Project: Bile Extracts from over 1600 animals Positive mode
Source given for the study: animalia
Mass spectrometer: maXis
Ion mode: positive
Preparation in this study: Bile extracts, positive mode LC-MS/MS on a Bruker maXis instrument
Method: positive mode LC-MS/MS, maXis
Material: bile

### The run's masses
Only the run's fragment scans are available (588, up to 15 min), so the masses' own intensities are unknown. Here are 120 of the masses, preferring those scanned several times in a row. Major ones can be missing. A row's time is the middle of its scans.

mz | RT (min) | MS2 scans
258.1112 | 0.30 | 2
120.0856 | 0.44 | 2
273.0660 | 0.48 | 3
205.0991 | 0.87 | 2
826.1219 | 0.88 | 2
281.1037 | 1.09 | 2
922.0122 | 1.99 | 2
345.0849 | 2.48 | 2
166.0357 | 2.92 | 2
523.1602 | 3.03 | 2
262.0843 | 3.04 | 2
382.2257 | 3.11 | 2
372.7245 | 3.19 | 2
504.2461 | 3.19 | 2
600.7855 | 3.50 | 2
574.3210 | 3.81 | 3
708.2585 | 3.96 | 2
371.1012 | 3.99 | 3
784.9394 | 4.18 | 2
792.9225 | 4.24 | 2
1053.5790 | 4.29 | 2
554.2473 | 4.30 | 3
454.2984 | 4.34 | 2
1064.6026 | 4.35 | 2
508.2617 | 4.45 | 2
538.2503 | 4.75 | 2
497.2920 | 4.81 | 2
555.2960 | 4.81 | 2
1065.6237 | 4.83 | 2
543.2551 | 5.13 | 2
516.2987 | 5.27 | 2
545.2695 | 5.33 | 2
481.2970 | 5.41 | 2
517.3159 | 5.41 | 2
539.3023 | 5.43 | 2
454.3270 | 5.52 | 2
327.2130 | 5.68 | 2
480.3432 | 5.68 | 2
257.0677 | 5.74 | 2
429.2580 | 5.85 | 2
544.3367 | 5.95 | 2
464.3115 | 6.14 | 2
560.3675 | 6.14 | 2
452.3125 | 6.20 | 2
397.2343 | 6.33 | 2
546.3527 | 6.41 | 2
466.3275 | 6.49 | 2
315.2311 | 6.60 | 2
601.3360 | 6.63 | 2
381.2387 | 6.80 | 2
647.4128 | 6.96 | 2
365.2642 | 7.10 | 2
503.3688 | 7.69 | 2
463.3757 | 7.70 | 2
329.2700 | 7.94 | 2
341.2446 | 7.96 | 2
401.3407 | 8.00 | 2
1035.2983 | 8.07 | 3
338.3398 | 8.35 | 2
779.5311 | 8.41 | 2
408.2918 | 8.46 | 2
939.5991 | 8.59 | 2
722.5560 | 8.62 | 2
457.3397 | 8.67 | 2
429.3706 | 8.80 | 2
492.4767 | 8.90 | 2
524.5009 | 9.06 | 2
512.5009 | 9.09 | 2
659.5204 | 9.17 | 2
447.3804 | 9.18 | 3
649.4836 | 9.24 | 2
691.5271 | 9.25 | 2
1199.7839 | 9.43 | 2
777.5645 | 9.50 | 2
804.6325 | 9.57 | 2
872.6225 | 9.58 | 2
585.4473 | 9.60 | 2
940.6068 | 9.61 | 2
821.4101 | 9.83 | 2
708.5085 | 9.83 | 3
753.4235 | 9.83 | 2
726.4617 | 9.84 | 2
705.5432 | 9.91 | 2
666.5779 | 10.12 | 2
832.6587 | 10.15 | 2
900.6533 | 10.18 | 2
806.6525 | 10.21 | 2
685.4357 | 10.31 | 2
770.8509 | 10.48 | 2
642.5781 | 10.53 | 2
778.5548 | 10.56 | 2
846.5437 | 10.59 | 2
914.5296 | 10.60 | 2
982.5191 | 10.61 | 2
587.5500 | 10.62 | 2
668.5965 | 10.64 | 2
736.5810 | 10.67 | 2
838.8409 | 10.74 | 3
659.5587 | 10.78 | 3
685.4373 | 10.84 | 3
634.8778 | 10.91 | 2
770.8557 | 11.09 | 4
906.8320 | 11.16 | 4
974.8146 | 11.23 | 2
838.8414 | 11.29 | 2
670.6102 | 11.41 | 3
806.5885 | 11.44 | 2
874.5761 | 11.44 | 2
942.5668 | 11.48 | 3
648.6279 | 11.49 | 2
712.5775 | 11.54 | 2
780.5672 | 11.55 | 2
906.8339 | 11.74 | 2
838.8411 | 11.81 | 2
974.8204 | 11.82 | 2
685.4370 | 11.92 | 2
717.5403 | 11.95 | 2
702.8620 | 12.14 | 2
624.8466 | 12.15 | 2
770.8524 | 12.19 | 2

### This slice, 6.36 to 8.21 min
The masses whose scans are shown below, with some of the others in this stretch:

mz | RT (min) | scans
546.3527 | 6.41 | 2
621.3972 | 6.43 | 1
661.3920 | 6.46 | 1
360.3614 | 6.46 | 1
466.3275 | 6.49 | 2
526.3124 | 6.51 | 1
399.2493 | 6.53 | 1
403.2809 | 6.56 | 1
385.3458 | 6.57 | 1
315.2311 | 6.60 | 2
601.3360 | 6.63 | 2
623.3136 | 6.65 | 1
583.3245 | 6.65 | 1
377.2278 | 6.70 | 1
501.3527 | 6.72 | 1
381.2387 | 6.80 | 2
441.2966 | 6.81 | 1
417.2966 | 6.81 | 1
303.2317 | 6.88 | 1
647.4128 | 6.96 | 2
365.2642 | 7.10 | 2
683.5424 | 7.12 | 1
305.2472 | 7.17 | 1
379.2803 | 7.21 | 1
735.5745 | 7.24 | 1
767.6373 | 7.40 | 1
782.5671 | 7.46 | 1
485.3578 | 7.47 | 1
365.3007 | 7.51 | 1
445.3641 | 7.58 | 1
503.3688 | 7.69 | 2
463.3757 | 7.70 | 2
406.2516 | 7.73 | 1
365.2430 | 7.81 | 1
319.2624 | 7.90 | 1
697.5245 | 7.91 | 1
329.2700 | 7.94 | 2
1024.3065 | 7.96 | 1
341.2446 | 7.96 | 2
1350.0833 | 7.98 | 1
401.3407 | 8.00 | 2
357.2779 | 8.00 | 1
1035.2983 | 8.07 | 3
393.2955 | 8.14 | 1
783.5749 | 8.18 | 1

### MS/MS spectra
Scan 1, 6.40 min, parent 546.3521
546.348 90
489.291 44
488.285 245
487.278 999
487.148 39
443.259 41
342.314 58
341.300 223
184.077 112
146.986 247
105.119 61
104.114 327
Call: Tentatively the lipid LPC 18:0 (C26H54NO7P, [M+Na]+).
Peaks: 184.077: C12H10NO+ | 487.278: C23H45NaO7P+ (loss of C3H9N) | 546.348: C26H54NNaO7P+ (precursor)

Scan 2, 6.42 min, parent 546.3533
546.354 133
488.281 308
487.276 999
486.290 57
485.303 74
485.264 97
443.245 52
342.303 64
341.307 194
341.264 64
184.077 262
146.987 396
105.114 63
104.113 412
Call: Tentatively the lipid LPC 18:0 (C26H54NO7P, [M+Na]+). A better scan would help confirm this.
Peaks: 184.077: C12H10NO+ | 341.264: C18H38NaO4+ | 342.303: C20H40NO3+ | 485.303: C24H47NaO6P+ (loss of C2H7NO) | 486.290: C23H46NNaO6P+ (loss of C3H8O) | 487.276: C23H45NaO7P+ (loss of C3H9N) | 546.354: C26H54NNaO7P+ (precursor)

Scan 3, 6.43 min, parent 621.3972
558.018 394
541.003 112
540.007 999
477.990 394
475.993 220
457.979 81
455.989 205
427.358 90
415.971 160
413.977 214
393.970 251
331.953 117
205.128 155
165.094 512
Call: Ion formula probably C35H57O9+. A better scan would help confirm this. Much of the strong signal is not assigned to this ion.

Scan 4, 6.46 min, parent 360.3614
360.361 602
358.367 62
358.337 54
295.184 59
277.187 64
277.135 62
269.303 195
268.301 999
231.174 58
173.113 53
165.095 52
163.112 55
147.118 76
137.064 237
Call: Tentatively Cetalkonium, CCCCCCCCCCCCCCCC[N+](C)(C)Cc1ccccc1 or a related isomer (C25H46N, [M]+).
Peaks: 147.118: C11H15+ | 268.301: C18H38N+ (loss of C7H8) | 360.361: C25H46N+ (precursor)

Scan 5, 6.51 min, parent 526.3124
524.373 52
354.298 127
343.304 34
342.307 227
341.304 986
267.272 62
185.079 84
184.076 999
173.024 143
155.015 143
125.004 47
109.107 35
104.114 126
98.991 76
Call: Tentatively the lipid LPS 18:0 (C24H48NO9P, [M+H]+).
Peaks: 184.076: C12H10NO+ | 341.304: C21H41O3+ (loss of C3H8NO6P) | 354.298: C21H40NO3+ (loss of C3H9O6P)

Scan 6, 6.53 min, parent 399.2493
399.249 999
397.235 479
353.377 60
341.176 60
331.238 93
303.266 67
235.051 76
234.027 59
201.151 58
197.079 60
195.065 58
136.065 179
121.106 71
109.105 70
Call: Ion formula probably C23H36NaO4+. A better scan would help confirm this.

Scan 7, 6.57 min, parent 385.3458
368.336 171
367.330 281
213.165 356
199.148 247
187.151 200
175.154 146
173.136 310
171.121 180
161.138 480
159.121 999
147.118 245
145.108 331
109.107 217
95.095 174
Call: Composition C27H45O+; not identified further. Much of the strong signal is not assigned to this ion.

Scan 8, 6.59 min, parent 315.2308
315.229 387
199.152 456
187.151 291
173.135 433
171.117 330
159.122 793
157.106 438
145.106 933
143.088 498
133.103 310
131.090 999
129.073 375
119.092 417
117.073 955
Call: Ion formula probably C21H31O2+. This spectrum alone may not be enough to confirm it. Much of the strong signal is not assigned to this ion.

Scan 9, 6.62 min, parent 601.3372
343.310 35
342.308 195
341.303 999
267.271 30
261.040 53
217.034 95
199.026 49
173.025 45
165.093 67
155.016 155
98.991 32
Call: Probably LPI 18:0, C27H53O12P, as [M+H]+. A better scan would help confirm this.
Peaks: 217.034: C8H9O7+ | 261.040: C13H9O6+ | 341.303: C21H41O3+

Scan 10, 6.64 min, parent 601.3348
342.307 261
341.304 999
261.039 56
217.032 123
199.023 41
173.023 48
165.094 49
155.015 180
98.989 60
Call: Probably LPI 18:0, C27H53O12P, as [M+H]+.
Peaks: 199.023: C8H7O6+ | 217.032: C8H9O7+ | 341.304: C21H41O3+

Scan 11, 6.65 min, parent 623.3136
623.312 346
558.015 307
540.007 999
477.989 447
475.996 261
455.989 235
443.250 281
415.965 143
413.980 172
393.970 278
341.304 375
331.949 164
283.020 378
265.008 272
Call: Elutes with scan 9, and the two masses fit one molecule, C27H53O12P, as [M+H]+ there and [M+Na]+ here. The ion is then C27H53NaO12P+.

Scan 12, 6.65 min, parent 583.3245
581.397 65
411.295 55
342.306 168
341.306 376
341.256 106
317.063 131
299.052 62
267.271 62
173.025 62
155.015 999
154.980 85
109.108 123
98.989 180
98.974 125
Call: Elutes with scan 9, and the two masses fit one molecule, C27H53O12P, as [M+H]+ there and [M+H-H2O]+ here. That would make the ion C27H52O11P+.

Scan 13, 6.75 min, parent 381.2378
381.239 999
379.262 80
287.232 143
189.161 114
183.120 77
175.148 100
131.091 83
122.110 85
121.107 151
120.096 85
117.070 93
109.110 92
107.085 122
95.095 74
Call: Ion formula probably C18H38O6P+. This ion alone may not settle the call.

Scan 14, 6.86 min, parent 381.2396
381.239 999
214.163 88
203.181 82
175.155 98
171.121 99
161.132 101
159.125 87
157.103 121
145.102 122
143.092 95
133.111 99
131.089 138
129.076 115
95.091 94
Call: Ion formula probably C23H34NaO3+.

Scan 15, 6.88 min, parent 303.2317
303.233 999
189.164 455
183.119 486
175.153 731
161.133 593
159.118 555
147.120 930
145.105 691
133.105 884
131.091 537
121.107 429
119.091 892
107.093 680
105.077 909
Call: Composition C20H31O2+; not identified further. Much of the strong signal is not assigned to this ion.

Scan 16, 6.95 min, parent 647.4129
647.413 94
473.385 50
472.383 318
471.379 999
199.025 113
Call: Ion formula probably C35H60NaO9+. A better scan would help confirm this.
Peaks: 199.025: C8H7O6+ | 471.379: C29H52NaO3+ (loss of C6H8O6) | 647.413: C35H60NaO9+ (precursor)

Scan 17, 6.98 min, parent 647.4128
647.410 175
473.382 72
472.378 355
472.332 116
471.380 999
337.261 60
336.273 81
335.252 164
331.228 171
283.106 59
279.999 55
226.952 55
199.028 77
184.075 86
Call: Ion formula probably C35H60NaO9+. A better scan would help confirm this.
Peaks: 331.228: C21H31O3+ | 335.252: C19H36NaO3+ | 337.261: C17H37O6+ | 471.380: C29H52NaO3+ (loss of C6H8O6) | 647.410: C35H60NaO9+ (precursor)

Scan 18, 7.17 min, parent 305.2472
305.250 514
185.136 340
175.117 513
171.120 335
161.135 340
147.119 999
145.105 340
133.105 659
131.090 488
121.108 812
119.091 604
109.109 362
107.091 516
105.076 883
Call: Ion formula probably C20H33O2+. Much of the strong signal is not assigned to this ion.

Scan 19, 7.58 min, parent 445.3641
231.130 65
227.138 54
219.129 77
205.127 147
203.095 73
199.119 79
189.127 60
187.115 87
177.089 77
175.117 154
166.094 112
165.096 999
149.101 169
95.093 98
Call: Ion formula probably C29H49O3+. Much of the strong signal is not assigned to this ion.

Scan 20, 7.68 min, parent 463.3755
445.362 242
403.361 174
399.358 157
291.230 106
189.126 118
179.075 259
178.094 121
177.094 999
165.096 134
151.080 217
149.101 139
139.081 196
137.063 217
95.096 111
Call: Ion formula probably C29H51O4+. A better scan would help confirm this. Much of the strong signal is not assigned to this ion.

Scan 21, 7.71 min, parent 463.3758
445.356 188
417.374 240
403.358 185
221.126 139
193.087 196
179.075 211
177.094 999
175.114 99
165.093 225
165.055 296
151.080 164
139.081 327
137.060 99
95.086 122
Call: Ion formula probably C29H51O4+. Much of the strong signal is not assigned to this ion.

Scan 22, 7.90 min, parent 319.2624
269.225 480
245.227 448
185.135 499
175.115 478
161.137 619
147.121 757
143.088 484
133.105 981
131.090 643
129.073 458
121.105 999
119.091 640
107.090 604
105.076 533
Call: Formula: undetermined. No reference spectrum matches.

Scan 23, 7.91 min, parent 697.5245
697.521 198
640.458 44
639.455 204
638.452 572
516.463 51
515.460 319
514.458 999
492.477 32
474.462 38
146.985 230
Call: [M+Na]+ of SM 32:1;O2, C37H75N2O6P.
Peaks: 146.985: C4H4O4P+ | 638.452: C34H66NNaO6P+ (loss of C3H9N) | 697.521: C37H75N2NaO6P+ (precursor)

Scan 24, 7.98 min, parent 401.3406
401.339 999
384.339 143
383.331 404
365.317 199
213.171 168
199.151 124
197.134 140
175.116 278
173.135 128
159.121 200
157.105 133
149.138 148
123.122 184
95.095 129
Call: Composition C27H45O2+; not identified further. Much of the strong signal is not assigned to this ion.

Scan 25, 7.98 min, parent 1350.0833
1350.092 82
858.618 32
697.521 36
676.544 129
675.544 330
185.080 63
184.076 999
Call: Appears at about the same time as scan 23, and together they fit one molecule, C37H75N2O6P, as [M+Na]+ there and [2M+H]+ here. So this ion is probably C74H151N4O12P2+.

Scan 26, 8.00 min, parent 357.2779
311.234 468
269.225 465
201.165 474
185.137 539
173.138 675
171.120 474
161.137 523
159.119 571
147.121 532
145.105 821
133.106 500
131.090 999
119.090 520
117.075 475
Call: Ion formula probably C24H37O2+. Much of the strong signal is not assigned to this ion.

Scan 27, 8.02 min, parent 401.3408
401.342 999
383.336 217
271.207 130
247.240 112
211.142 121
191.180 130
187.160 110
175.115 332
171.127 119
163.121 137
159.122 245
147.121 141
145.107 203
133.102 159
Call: Ion formula probably C27H45O2+.

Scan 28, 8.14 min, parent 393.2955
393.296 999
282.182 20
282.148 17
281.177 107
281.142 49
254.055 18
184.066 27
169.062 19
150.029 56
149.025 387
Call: Ion formula probably C22H42NaO4+.

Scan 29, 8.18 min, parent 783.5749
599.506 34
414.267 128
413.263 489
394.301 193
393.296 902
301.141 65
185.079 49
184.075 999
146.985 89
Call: Tentatively the lipid PC 36:4 (C44H80NO8P, [M+H]+). The selected precursor is its M+1 isotope peak.

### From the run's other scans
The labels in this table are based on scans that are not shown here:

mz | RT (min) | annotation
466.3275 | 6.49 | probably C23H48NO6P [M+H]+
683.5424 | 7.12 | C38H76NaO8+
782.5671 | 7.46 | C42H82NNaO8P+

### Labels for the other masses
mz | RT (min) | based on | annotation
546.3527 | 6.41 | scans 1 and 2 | tentatively LPC 18:0, C26H54NO7P [M+Na]+
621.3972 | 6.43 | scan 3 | tentatively C35H57O9+ (the spectrum may be mixed)
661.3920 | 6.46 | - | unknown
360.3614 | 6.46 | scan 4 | tentatively Cetalkonium or an isomer, C25H46N [M]+, usually a lab contaminant
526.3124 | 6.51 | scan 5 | tentatively LPS 18:0, C24H48NO9P [M+H]+
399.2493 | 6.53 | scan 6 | tentatively C23H36NaO4+
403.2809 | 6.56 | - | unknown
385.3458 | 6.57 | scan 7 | probably C27H45O+ (the spectrum may be mixed)
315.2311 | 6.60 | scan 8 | tentatively C21H31O2+ (the spectrum may be mixed)
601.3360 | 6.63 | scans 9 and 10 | likely LPI 18:0, C27H53O12P [M+H]+
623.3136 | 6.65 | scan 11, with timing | probably [M+Na]+ of the molecule that gives 601.3360 (likely LPI 18:0)
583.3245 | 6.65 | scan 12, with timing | probably [M+H-H2O]+ of the molecule that gives 601.3360 (likely LPI 18:0)
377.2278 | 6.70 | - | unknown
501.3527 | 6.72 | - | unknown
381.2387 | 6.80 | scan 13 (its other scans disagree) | tentatively C18H38O6P+
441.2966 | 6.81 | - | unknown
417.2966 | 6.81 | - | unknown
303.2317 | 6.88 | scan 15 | probably C20H31O2+ (the spectrum may be mixed)
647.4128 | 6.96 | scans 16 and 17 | tentatively C35H60NaO9+
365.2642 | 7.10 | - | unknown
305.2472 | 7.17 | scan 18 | tentatively C20H33O2+ (the spectrum may be mixed)
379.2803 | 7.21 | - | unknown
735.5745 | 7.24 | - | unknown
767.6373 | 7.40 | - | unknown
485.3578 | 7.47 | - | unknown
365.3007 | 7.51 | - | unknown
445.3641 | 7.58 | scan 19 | tentatively C29H49O3+ (the spectrum may be mixed)
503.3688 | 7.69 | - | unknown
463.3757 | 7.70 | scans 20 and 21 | tentatively C29H51O4+ (the spectrum may be mixed)
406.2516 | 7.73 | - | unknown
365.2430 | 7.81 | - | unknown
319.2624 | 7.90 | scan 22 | unknown
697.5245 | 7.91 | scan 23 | SM 32:1;O2, C37H75N2O6P [M+Na]+
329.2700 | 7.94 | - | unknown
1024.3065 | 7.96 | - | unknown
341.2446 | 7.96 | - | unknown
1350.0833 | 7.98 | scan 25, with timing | probably [2M+H]+ of the molecule that gives 697.5245 (SM 32:1;O2)
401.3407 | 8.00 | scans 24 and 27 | probably C27H45O2+ (the spectrum may be mixed)
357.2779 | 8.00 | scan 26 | tentatively C24H37O2+ (the spectrum may be mixed)
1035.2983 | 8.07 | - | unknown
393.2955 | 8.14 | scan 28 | tentatively C22H42NaO4+
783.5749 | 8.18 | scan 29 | perhaps an isotope peak of C44H81NO8P+

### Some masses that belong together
- At 6.63 min, 3 masses probably come from one molecule, likely LPI 18:0 (C27H53O12P): 601.3360 [M+H]+, 623.3136 [M+Na]+ and 583.3245 [M+H-H2O]+.
- At 7.91 min, 2 masses probably come from one molecule, SM 32:1;O2 (C37H75N2O6P): 697.5245 [M+Na]+ and 1350.0833 [2M+H]+.